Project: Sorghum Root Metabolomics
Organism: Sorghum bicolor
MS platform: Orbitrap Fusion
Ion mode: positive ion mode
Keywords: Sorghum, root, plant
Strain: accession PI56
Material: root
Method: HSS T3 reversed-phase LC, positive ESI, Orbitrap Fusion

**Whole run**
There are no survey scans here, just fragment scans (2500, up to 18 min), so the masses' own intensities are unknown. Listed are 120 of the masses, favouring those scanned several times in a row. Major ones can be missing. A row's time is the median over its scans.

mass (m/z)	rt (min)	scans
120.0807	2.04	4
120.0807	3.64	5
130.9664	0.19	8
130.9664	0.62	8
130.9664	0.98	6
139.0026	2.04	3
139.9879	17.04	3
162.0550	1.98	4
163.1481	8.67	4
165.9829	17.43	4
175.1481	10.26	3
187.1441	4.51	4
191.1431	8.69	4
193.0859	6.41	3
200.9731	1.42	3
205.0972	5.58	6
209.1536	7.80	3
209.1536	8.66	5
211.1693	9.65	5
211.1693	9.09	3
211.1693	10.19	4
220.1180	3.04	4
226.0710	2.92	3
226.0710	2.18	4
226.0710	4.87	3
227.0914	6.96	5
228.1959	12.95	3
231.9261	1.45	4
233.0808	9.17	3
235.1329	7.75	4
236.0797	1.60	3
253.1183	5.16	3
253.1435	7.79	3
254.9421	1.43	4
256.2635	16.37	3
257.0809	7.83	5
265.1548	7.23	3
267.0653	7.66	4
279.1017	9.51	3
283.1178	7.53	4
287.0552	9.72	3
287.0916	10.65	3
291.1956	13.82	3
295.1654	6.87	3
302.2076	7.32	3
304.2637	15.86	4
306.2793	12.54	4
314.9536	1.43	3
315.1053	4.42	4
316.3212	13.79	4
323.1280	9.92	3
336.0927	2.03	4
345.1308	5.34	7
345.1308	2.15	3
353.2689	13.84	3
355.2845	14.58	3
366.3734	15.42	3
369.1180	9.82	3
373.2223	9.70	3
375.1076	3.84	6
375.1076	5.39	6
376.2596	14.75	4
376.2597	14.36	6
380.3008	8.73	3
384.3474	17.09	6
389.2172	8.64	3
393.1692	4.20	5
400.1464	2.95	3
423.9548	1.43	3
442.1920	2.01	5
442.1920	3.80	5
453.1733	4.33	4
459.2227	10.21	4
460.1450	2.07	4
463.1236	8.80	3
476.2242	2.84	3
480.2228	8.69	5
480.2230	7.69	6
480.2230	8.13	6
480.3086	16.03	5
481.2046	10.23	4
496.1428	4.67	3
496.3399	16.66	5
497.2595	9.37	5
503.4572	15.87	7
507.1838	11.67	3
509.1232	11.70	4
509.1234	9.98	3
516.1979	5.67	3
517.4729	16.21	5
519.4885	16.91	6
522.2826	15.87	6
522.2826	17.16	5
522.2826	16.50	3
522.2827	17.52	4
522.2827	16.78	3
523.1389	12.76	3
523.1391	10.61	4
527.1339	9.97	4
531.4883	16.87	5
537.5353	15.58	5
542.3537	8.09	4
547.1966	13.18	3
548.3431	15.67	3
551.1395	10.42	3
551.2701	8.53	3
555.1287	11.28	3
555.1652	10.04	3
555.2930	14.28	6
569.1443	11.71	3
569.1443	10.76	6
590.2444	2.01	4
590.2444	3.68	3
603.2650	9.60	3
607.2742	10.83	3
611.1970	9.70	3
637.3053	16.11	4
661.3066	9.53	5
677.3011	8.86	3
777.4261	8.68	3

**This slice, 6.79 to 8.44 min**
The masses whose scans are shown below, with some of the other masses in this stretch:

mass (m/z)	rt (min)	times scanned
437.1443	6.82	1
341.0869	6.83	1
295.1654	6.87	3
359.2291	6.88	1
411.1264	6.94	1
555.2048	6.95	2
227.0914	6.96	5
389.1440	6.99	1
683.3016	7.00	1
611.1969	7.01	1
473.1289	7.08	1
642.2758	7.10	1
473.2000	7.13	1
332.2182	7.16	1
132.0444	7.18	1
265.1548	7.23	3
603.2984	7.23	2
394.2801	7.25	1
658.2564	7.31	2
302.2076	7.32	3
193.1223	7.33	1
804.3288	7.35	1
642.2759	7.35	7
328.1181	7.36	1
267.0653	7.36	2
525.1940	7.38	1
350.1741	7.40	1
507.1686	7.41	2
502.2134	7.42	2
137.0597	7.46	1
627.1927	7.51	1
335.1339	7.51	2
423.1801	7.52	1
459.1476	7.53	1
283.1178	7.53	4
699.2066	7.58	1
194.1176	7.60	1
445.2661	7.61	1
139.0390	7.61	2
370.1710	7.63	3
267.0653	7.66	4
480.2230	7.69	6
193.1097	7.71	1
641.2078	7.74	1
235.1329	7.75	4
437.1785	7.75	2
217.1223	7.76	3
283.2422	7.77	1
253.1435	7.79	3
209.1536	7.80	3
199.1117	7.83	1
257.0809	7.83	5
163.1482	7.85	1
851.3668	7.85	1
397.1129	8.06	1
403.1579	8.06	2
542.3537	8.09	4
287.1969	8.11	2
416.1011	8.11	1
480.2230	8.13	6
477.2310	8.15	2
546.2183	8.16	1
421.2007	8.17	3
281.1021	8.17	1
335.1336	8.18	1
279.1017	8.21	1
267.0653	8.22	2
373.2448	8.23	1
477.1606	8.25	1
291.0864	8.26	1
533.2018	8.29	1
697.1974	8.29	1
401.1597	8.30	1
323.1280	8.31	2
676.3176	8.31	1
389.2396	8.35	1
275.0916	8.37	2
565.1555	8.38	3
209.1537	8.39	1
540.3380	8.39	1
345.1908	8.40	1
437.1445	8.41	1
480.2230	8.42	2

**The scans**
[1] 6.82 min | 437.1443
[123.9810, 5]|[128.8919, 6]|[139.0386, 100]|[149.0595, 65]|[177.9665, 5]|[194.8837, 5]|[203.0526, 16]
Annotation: The ion is C21H25O10+. Confidence 0.99.
Annotated peaks:
- 139.0386 = C7H7O3+
- 149.0595 = C9H9O2+
Structure candidates for C21H24O10 [M+H]+, most likely first:
- epiafzelechin 3-o-beta-d-allopyranoside, OCC1OC(OC2Cc3c(O)cc(O)cc3OC2c2ccc(O)cc2)C(O)C(O)C1O 7%
- OCC1OC(Oc2cc(O)c3c(c2)OC(c2ccc(O)cc2)C(O)C3)C(O)C(O)C1O 4%
- other 89%

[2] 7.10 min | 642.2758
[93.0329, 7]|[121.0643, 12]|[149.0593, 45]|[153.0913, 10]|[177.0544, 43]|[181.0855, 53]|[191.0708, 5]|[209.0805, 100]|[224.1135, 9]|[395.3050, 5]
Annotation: Likely formula C30H40O14 ([M+NH4]+, ion C30H44NO14+). Confidence 0.90.
Annotated peaks:
- 93.0329 = C6H5O+
- 121.0643 = C8H9O+
- 149.0593 = C9H9O2+
- 153.0913 = C9H13O2+
- 177.0544 = C10H9O3+
- 181.0855 = C10H13O3+
- 209.0805 = C11H13O4+

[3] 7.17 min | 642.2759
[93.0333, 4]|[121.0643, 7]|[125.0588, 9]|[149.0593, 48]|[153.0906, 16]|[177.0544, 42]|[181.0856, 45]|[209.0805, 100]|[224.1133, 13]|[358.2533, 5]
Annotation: Likely formula C30H40O14 ([M+NH4]+, ion C30H44NO14+). Confidence 0.90.
Annotated peaks:
- 93.0333 = C6H5O+
- 121.0643 = C8H9O+
- 125.0588 = C7H9O2+
- 149.0593 = C9H9O2+
- 153.0906 = C9H13O2+
- 177.0544 = C10H9O3+
- 181.0856 = C10H13O3+
- 209.0805 = C11H13O4+

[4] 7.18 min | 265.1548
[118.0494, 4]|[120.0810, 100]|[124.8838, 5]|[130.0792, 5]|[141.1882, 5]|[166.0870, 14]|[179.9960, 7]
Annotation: Likely formula C14H20N2O3 ([M+H]+, ion C14H21N2O3+). Confidence 0.81.
Annotated peaks:
- 118.0494 = C4H8NO3+
- 120.0810 = C8H10N+
Structure candidates for C14H20N2O3 [M+H]+, most likely first:
- Valylphenylalanine, CC(C)C(N)C(=O)NC(Cc1ccccc1)C(=O)O 17%
- other 83%

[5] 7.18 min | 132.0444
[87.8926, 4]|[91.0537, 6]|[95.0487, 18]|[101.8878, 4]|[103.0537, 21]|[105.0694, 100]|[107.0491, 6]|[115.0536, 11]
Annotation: No annotation.

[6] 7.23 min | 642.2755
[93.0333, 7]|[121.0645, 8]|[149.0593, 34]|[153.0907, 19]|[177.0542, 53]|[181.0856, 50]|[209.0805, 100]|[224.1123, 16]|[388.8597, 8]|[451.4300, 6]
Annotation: Likely formula C30H40O14 ([M+NH4]+, ion C30H44NO14+). Confidence 0.90.
Annotated peaks:
- 93.0333 = C6H5O+
- 121.0645 = C8H9O+
- 149.0593 = C9H9O2+
- 153.0907 = C9H13O2+
- 177.0542 = C10H9O3+
- 181.0856 = C10H13O3+
- 209.0805 = C11H13O4+
- 224.1123 = C8H18NO6+

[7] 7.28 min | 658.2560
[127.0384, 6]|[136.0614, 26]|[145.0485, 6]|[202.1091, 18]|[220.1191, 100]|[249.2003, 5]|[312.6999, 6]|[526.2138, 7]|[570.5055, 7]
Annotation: Low-mass fragments fit 136.0614 C5H6N5+, 127.0384 C6H7O3+.

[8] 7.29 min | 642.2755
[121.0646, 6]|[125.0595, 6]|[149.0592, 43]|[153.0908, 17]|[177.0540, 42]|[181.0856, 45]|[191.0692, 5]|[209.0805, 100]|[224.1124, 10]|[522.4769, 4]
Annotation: Likely formula C30H40O14 ([M+NH4]+, ion C30H44NO14+). Confidence 0.90.
Annotated peaks:
- 121.0646 = C8H9O+
- 125.0595 = C7H9O2+
- 149.0592 = C9H9O2+
- 153.0908 = C9H13O2+
- 177.0540 = C10H9O3+
- 181.0856 = C10H13O3+
- 191.0692 = C11H11O3+
- 209.0805 = C11H13O4+
- 224.1124 = C8H18NO6+

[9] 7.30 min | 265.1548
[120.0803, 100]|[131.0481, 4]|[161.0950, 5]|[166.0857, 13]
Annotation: Likely formula C14H20N2O3 ([M+H]+, ion C14H21N2O3+). Confidence 0.89. Class: Carboxylic acids and derivatives.
Annotated peaks:
- 120.0803 = C8H10N+
- 131.0481 = C9H7O+
- 161.0950 = C11H13O+
- 166.0857 = C9H12NO2+ (C5H9NO lost)
Structure candidates for C14H20N2O3 [M+H]+, most likely first:
- Valylphenylalanine, CC(C)C(N)C(=O)NC(Cc1ccccc1)C(=O)O 13%
- other 87%

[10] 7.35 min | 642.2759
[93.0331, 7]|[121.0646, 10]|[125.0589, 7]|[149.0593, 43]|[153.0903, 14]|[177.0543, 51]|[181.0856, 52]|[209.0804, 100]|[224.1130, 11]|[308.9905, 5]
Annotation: Likely formula C30H40O14 ([M+NH4]+, ion C30H44NO14+). Confidence 0.90.
Annotated peaks:
- 93.0331 = C6H5O+
- 121.0646 = C8H9O+
- 125.0589 = C7H9O2+
- 149.0593 = C9H9O2+
- 153.0903 = C9H13O2+
- 177.0543 = C10H9O3+
- 181.0856 = C10H13O3+
- 209.0804 = C11H13O4+
- 224.1130 = C8H18NO6+

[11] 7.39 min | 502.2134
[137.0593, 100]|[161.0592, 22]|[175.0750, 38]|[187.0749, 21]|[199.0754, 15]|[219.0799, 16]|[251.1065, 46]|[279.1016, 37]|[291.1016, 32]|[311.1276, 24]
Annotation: Likely formula C19H32O14 ([M+NH4]+, ion C19H36NO14+). A better scan would help confirm this. Confidence 0.89.
Annotated peaks:
- 137.0593 = C8H9O2+
- 161.0592 = C10H9O2+
- 175.0750 = C11H11O2+
- 187.0749 = C12H11O2+
- 199.0754 = C13H11O2+
- 219.0799 = C16H11O+
- 251.1065 = C17H15O2+

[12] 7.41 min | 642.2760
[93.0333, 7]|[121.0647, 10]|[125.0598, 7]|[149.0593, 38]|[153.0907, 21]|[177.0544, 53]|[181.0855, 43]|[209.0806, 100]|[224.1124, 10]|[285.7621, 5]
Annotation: Likely formula C30H40O14 ([M+NH4]+, ion C30H44NO14+). Confidence 0.90.
Annotated peaks:
- 93.0333 = C6H5O+
- 121.0647 = C8H9O+
- 125.0598 = C7H9O2+
- 149.0593 = C9H9O2+
- 153.0907 = C9H13O2+
- 177.0544 = C10H9O3+
- 181.0855 = C10H13O3+
- 209.0806 = C11H13O4+
- 224.1124 = C8H18NO6+

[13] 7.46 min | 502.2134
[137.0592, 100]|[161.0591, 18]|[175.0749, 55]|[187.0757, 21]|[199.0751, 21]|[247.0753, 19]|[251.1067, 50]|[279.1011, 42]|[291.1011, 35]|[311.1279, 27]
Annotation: Likely formula C19H32O14 ([M+NH4]+, ion C19H36NO14+). A better scan would help confirm this. Confidence 0.90.
Annotated peaks:
- 137.0592 = C8H9O2+
- 161.0591 = C10H9O2+
- 175.0749 = C11H11O2+
- 187.0757 = C12H11O2+
- 199.0751 = C13H11O2+
- 247.0753 = C17H11O2+
- 251.1067 = C17H15O2+

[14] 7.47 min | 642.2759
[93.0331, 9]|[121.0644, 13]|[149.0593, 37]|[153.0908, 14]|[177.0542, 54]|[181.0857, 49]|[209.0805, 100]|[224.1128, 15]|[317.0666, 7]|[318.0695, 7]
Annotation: Likely formula C30H40O14 ([M+NH4]+, ion C30H44NO14+). Confidence 0.89.
Annotated peaks:
- 93.0331 = C6H5O+
- 121.0644 = C8H9O+
- 149.0593 = C9H9O2+
- 153.0908 = C9H13O2+
- 177.0542 = C10H9O3+
- 181.0857 = C10H13O3+
- 209.0805 = C11H13O4+
- 224.1128 = C8H18NO6+

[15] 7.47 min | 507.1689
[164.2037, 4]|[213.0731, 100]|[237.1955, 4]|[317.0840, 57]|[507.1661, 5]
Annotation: Elutes with scan 11, and together they fit one molecule, C19H32O14, as [M+NH4]+ there and [M+Na]+ here. That would make the ion C19H32NaO14+.
Annotated peaks:
- 213.0731 = C8H14NaO5+
- 317.0840 = C11H18NaO9+
- 507.1661 = C19H32NaO14+ precursor

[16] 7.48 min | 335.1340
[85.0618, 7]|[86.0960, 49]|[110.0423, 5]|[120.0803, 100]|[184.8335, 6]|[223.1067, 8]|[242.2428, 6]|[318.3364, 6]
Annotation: Low-mass fragments fit 120.0803 C8H10N+, 86.0960 C5H12N+.

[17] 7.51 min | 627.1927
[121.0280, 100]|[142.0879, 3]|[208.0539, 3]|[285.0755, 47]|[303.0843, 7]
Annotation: Tentative composition C28H35O16+. Another ion of the same compound would help confirm this. Confidence 0.73.
Annotated peaks:
- 121.0280 = C7H5O2+
- 285.0755 = C16H13O5+

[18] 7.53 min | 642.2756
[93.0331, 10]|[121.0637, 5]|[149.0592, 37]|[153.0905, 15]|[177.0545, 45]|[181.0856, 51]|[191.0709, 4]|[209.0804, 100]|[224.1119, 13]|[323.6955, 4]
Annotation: Likely formula C30H40O14 ([M+NH4]+, ion C30H44NO14+). Confidence 0.90.
Annotated peaks:
- 93.0331 = C6H5O+
- 121.0637 = C8H9O+
- 149.0592 = C9H9O2+
- 153.0905 = C9H13O2+
- 177.0545 = C10H9O3+
- 181.0856 = C10H13O3+
- 209.0804 = C11H13O4+
- 224.1119 = C8H18NO6+

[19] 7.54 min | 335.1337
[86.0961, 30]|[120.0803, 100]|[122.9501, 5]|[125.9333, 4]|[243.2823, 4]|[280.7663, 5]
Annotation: Low-mass fragments fit 120.0803 C8H10N+, 86.0961 C5H12N+.

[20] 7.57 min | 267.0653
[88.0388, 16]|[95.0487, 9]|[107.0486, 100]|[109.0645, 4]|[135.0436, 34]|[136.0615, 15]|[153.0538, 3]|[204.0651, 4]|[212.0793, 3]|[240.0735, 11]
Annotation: Tentative composition C16H11O4+. A better scan would help confirm this.

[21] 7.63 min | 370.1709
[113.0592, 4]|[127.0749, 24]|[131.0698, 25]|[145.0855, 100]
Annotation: Tentative composition C14H28NO10+. Confidence 0.64.
Annotated peaks:
- 127.0749 = C7H11O2+
- 131.0698 = C6H11O3+
- 145.0855 = C7H13O3+

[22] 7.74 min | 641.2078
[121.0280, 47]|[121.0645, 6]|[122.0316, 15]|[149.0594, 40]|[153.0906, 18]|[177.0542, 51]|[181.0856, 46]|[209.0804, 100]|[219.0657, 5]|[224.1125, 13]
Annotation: The ion is C29H37O16+. Confidence 0.95.
Annotated peaks:
- 121.0280 = C7H5O2+
- 121.0645 = C8H9O+
- 149.0594 = C9H9O2+
- 153.0906 = C9H13O2+
- 177.0542 = C10H9O3+
- 181.0856 = C10H13O3+
- 209.0804 = C11H13O4+

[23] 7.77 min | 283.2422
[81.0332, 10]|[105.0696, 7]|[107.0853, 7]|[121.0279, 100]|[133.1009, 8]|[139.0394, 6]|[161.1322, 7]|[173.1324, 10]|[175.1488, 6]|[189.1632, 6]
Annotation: Low-mass fragments fit 173.1324 C13H17+, 161.1322 C12H17+, 133.1009 C10H13+, 107.0853 C8H11+, 105.0696 C8H9+, 81.0332 C5H5O+.

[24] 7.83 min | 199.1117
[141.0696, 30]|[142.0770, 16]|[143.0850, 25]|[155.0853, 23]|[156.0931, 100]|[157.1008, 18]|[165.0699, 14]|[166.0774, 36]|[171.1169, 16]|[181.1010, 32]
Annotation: The ion is C14H15O+. Confidence 1.00.
Annotated peaks:
- 141.0696 = C11H9+ (C3H6O lost)
- 142.0770 = C11H10+•
- 143.0850 = C11H11+ (C3H4O lost)
- 155.0853 = C12H11+ (C2H4O lost)
- 156.0931 = C12H12+•
- 157.1008 = C12H13+ (C2H2O lost)
- 165.0699 = C13H9+
- 166.0774 = C13H10+•
- 171.1169 = C13H15+ (CO lost)
- 181.1010 = C14H13+ (H2O lost)

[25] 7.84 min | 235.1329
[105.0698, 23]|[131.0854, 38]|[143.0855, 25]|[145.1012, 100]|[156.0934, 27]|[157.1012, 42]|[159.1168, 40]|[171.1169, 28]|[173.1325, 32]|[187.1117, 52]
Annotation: Level 3: related to the [M+H-H2O]+ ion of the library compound, C=C1C(=O)OC2C1CCC(C)C(CCC(=O)O)C2(C)O, with -CH2O (-30.0106 Da). That gives C14H19O3+. The scaffold is a hypothesis.
Annotated peaks:
- 105.0698 = C8H9+
- 131.0854 = C10H11+
- 143.0855 = C11H11+ (C3H8O3 lost)
- 145.1012 = C11H13+ (C3H6O3 lost)
- 156.0934 = C12H12+•
- 157.1012 = C12H13+ (C2H6O3 lost)
- 159.1168 = C12H15+ (C2H4O3 lost)
- 171.1169 = C13H15+ (CH2O2 + H2O lost)
- 173.1325 = C13H17+ (CH2O3 lost)
- 187.1117 = C13H15O+ (CH4O2 lost)

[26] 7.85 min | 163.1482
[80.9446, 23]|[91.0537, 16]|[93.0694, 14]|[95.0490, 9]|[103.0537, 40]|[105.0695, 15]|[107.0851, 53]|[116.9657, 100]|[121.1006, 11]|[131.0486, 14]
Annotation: Tentative composition C12H19+. The call may need more than this one scan. Much of the strong signal is not assigned to this ion.

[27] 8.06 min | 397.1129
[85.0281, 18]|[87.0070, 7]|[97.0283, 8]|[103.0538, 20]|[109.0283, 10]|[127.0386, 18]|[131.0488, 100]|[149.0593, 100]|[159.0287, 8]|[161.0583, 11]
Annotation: Likely formula C18H20O10 ([M+H]+, ion C18H21O10+). Confidence 0.75.
Annotated peaks:
- 85.0281 = C4H5O2+
- 87.0070 = C3H3O3+
- 97.0283 = C5H5O2+
- 103.0538 = C8H7+
- 109.0283 = C6H5O2+
- 127.0386 = C6H7O3+
- 131.0488 = C9H7O+
- 149.0593 = C9H9O2+
- 159.0287 = C6H7O5+
- 161.0583 = C10H9O2+
Structure candidates for C18H20O10 [M+H]+, most likely first:
- O=C(O)CC(=O)OCC1OC(OC(=O)C=Cc2ccccc2)C(O)C(O)C1O (in silico) 17%
- other 83%

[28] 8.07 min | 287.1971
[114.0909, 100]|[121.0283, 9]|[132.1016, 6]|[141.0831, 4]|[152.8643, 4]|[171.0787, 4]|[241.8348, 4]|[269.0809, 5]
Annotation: Likely formula C14H26N2O4 ([M+H]+, ion C14H27N2O4+). Confidence 0.96.
Annotated peaks:
- 114.0909 = C6H12NO+
- 121.0283 = C7H5O2+
- 132.1016 = C6H14NO2+
Structure candidates for C14H26N2O4 [M+H]+, most likely first:
- 6-(6-acetamidohexanoylamino)hexanoic acid, CC(=O)NCCCCCC(=O)NCCCCCC(=O)O 41%
- 2-(6-acetamidohexanoylamino)-4-methylpentanoic acid, CC(=O)NCCCCCC(=O)NC(CC(C)C)C(=O)O 8%
- CC(=O)NCCCCNC(=O)CCCCCCC(=O)O (in silico) 4%
- other 47%

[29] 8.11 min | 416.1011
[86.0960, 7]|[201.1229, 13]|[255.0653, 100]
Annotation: Formula candidates: C20H19ClN3O5+, score 0.59. Top candidate: [M+H]+ of C20H18ClN3O5. If C20H19ClN3O5+: fragments: 255.0653 C15H11O4+, 86.0960 C5H12N+.

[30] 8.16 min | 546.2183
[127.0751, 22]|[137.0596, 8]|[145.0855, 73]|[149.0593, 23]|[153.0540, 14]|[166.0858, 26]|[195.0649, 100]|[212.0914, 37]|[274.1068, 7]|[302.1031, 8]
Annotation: Tentative composition C24H36NO13+. Confidence 0.82.
Annotated peaks:
- 127.0751 = C7H11O2+
- 137.0596 = C8H9O2+
- 145.0855 = C7H13O3+
- 149.0593 = C9H9O2+
- 153.0540 = C8H9O3+
- 166.0858 = C9H12NO2+
- 195.0649 = C10H11O4+
- 212.0914 = C10H14NO4+
- 274.1068 = C15H16NO4+

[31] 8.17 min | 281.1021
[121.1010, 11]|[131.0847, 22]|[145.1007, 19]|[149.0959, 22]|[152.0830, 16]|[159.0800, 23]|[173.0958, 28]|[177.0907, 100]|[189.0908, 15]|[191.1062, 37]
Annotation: Likely formula C14H16O6 ([M+H]+, ion C14H17O6+). Confidence 0.85.
Annotated peaks:
- 121.1010 = C9H13+
- 131.0847 = C10H11+
- 145.1007 = C11H13+
- 149.0959 = C10H13O+
- 152.0830 = C9H12O2+•
- 159.0800 = C11H11O+
- 173.0958 = C12H13O+
- 177.0907 = C11H13O2+
- 189.0908 = C12H13O2+ (C2H4O4 lost)
- 191.1062 = C12H15O2+ (C2H2O4 lost)

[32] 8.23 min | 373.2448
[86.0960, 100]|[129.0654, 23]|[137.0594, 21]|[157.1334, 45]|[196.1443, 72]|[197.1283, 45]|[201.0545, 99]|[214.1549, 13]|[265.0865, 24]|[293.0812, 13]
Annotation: Likely formula C17H32N4O5 ([M+H]+, ion C17H33N4O5+). Confidence 0.97.
Annotated peaks:
- 86.0960 = C5H12N+
- 129.0654 = C5H9N2O2+
- 137.0594 = C8H9O2+
- 157.1334 = C8H17N2O+
- 196.1443 = C10H18N3O+
- 197.1283 = C10H17N2O2+
- 201.0545 = C12H9O3+
- 214.1549 = C10H20N3O2+

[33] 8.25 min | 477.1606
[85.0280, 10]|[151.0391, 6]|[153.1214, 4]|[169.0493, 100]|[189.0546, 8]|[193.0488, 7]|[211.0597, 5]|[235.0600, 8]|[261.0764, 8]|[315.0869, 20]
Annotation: Likely formula C20H28O13 ([M+H]+, ion C20H29O13+). Confidence 0.92.
Annotated peaks:
- 85.0280 = C4H5O2+
- 151.0391 = C8H7O3+
- 169.0493 = C8H9O4+
- 189.0546 = C11H9O3+
- 193.0488 = C10H9O4+
- 211.0597 = C10H11O5+
- 235.0600 = C12H11O5+
Structure candidates for C20H28O13 [M+H]+, most likely first:
- CC(=O)c1c(O)cc(OC2OC(CO)C(O)C(O)C2OC2OC(C)C(O)C(O)C2O)cc1O 11%
- CC(=O)c1c(O)cc(OC2OC(COC3OC(C)C(O)C(O)C3O)C(O)C(O)C2O)cc1O (in silico) 9%
- other 80%

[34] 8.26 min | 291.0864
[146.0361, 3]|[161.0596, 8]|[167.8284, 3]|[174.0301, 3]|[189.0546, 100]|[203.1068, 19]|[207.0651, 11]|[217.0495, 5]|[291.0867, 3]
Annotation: The ion is C15H15O6+. Confidence 1.00.
Annotated peaks:
- 161.0596 = C10H9O2+
- 189.0546 = C11H9O3+
- 203.1068 = C13H15O2+ (C2O4 lost)
- 207.0651 = C11H11O4+ (C4H4O2 lost)
- 217.0495 = C12H9O4+ (C3H6O2 lost)
- 291.0867 = C15H15O6+ precursor

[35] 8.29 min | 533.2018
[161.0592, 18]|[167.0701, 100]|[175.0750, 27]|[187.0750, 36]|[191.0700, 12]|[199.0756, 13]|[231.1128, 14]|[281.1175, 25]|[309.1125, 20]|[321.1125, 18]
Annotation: The ion is C27H33O11+. Confidence 1.00.
Annotated peaks:
- 161.0592 = C10H9O2+
- 167.0701 = C9H11O3+
- 175.0750 = C11H11O2+
- 187.0750 = C12H11O2+
- 191.0700 = C11H11O3+
- 199.0756 = C13H11O2+

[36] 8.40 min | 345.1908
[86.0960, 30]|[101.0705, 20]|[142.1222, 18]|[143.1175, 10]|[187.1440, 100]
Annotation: Low-mass fragments fit 143.1175 C7H15N2O+, 142.1222 C8H16NO+, 101.0705 C4H9N2O+, 86.0960 C5H12N+.

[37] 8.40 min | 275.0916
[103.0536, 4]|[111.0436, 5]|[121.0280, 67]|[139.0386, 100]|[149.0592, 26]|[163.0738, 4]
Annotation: Level 2: Afzelechin | C15H14O5 | [M+H]+ | Oc1ccc(C2Oc3cc(O)cc(O)c3CC2O)cc1.
Annotated peaks:
- 103.0536 = C8H7+
- 111.0436 = C6H7O2+
- 121.0280 = C7H5O2+
- 139.0386 = C7H7O3+
- 149.0592 = C9H9O2+

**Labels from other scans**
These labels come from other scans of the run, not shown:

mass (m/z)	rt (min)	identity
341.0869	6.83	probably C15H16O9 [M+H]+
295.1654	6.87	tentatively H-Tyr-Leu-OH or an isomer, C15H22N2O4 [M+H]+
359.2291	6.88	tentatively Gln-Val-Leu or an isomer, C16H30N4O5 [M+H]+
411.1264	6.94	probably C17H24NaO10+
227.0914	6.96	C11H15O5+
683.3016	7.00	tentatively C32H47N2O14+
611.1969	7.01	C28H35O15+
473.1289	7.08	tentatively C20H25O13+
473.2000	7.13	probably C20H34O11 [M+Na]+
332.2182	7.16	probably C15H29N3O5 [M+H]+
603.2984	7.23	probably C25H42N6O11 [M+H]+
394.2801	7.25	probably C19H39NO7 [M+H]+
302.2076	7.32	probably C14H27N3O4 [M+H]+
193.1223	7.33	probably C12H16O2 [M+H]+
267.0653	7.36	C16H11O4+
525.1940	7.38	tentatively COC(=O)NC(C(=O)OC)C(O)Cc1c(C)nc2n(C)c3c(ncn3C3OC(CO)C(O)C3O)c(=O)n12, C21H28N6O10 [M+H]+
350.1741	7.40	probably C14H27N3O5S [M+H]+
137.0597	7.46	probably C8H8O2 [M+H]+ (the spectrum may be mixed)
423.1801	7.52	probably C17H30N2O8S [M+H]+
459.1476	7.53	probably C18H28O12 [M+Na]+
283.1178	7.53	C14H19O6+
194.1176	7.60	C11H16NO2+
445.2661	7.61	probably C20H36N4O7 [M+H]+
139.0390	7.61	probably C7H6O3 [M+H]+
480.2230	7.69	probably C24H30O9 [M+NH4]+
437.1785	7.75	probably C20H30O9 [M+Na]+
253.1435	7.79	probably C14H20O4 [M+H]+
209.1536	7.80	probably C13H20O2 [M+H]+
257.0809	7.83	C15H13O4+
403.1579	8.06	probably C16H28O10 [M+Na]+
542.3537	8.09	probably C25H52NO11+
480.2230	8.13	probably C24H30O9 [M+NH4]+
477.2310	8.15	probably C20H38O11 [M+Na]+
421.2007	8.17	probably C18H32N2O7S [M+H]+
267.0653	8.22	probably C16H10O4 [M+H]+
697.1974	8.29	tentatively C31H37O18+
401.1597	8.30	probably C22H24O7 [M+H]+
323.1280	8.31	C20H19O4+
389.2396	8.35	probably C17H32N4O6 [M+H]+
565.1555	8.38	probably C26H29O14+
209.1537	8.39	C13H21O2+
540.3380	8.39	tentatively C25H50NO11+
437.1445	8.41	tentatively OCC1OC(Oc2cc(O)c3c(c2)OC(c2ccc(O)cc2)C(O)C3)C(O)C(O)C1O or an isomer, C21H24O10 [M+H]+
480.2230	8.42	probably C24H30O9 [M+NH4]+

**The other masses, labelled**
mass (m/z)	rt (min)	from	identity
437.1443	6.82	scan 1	C21H25O10+
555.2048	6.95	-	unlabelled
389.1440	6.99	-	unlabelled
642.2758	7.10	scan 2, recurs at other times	probably C30H40O14 [M+NH4]+ (perhaps background, or a peak's tail)
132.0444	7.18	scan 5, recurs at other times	unlabelled (perhaps background, or a peak's tail)
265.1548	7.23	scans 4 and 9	probably C14H20N2O3 [M+H]+
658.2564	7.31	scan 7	unlabelled
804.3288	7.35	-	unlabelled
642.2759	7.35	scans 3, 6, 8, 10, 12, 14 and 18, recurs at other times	probably C30H40O14 [M+NH4]+ (perhaps background, or a peak's tail)
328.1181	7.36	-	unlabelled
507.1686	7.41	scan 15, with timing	probably [M+Na]+ of the molecule that gives 502.2134 (C19H32O14)
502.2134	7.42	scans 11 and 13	probably C19H32O14 [M+NH4]+
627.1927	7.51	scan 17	tentatively C28H35O16+
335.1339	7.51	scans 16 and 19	unlabelled
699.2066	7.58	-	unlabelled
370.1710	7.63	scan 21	tentatively C14H28NO10+
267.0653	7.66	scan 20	tentatively C16H11O4+
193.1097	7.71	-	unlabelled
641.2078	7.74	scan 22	C29H37O16+
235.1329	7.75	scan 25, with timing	probably [M+H-H2O]+ of the molecule that gives 253.1435 (C14H20O4)
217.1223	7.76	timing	probably [M+H-2H2O]+ of the molecule that gives 253.1435 (C14H20O4)
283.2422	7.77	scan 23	unlabelled
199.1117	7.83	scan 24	C14H15O+
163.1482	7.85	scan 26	tentatively C12H19+ (the spectrum may be mixed)
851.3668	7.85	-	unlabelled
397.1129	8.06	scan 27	probably C18H20O10 [M+H]+
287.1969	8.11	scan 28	probably C14H26N2O4 [M+H]+
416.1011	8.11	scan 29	unlabelled
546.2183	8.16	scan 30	tentatively C24H36NO13+
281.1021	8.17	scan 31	probably C14H16O6 [M+H]+
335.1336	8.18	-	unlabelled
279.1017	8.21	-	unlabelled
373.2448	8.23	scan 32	probably C17H32N4O5 [M+H]+
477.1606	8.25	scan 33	probably C20H28O13 [M+H]+
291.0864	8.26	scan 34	C15H15O6+
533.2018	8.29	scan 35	C27H33O11+
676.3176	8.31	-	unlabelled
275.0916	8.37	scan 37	putatively Afzelechin, C15H14O5 [M+H]+
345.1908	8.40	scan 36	unlabelled

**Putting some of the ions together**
- At 7.42 min, 2 masses probably come from one molecule, C19H32O14: 502.2134 [M+NH4]+ and 507.1686 [M+Na]+.
- At 7.79 min, 3 masses probably come from one molecule, C14H20O4: 253.1435 [M+H]+, 235.1329 [M+H-H2O]+ and 217.1223 [M+H-2H2O]+.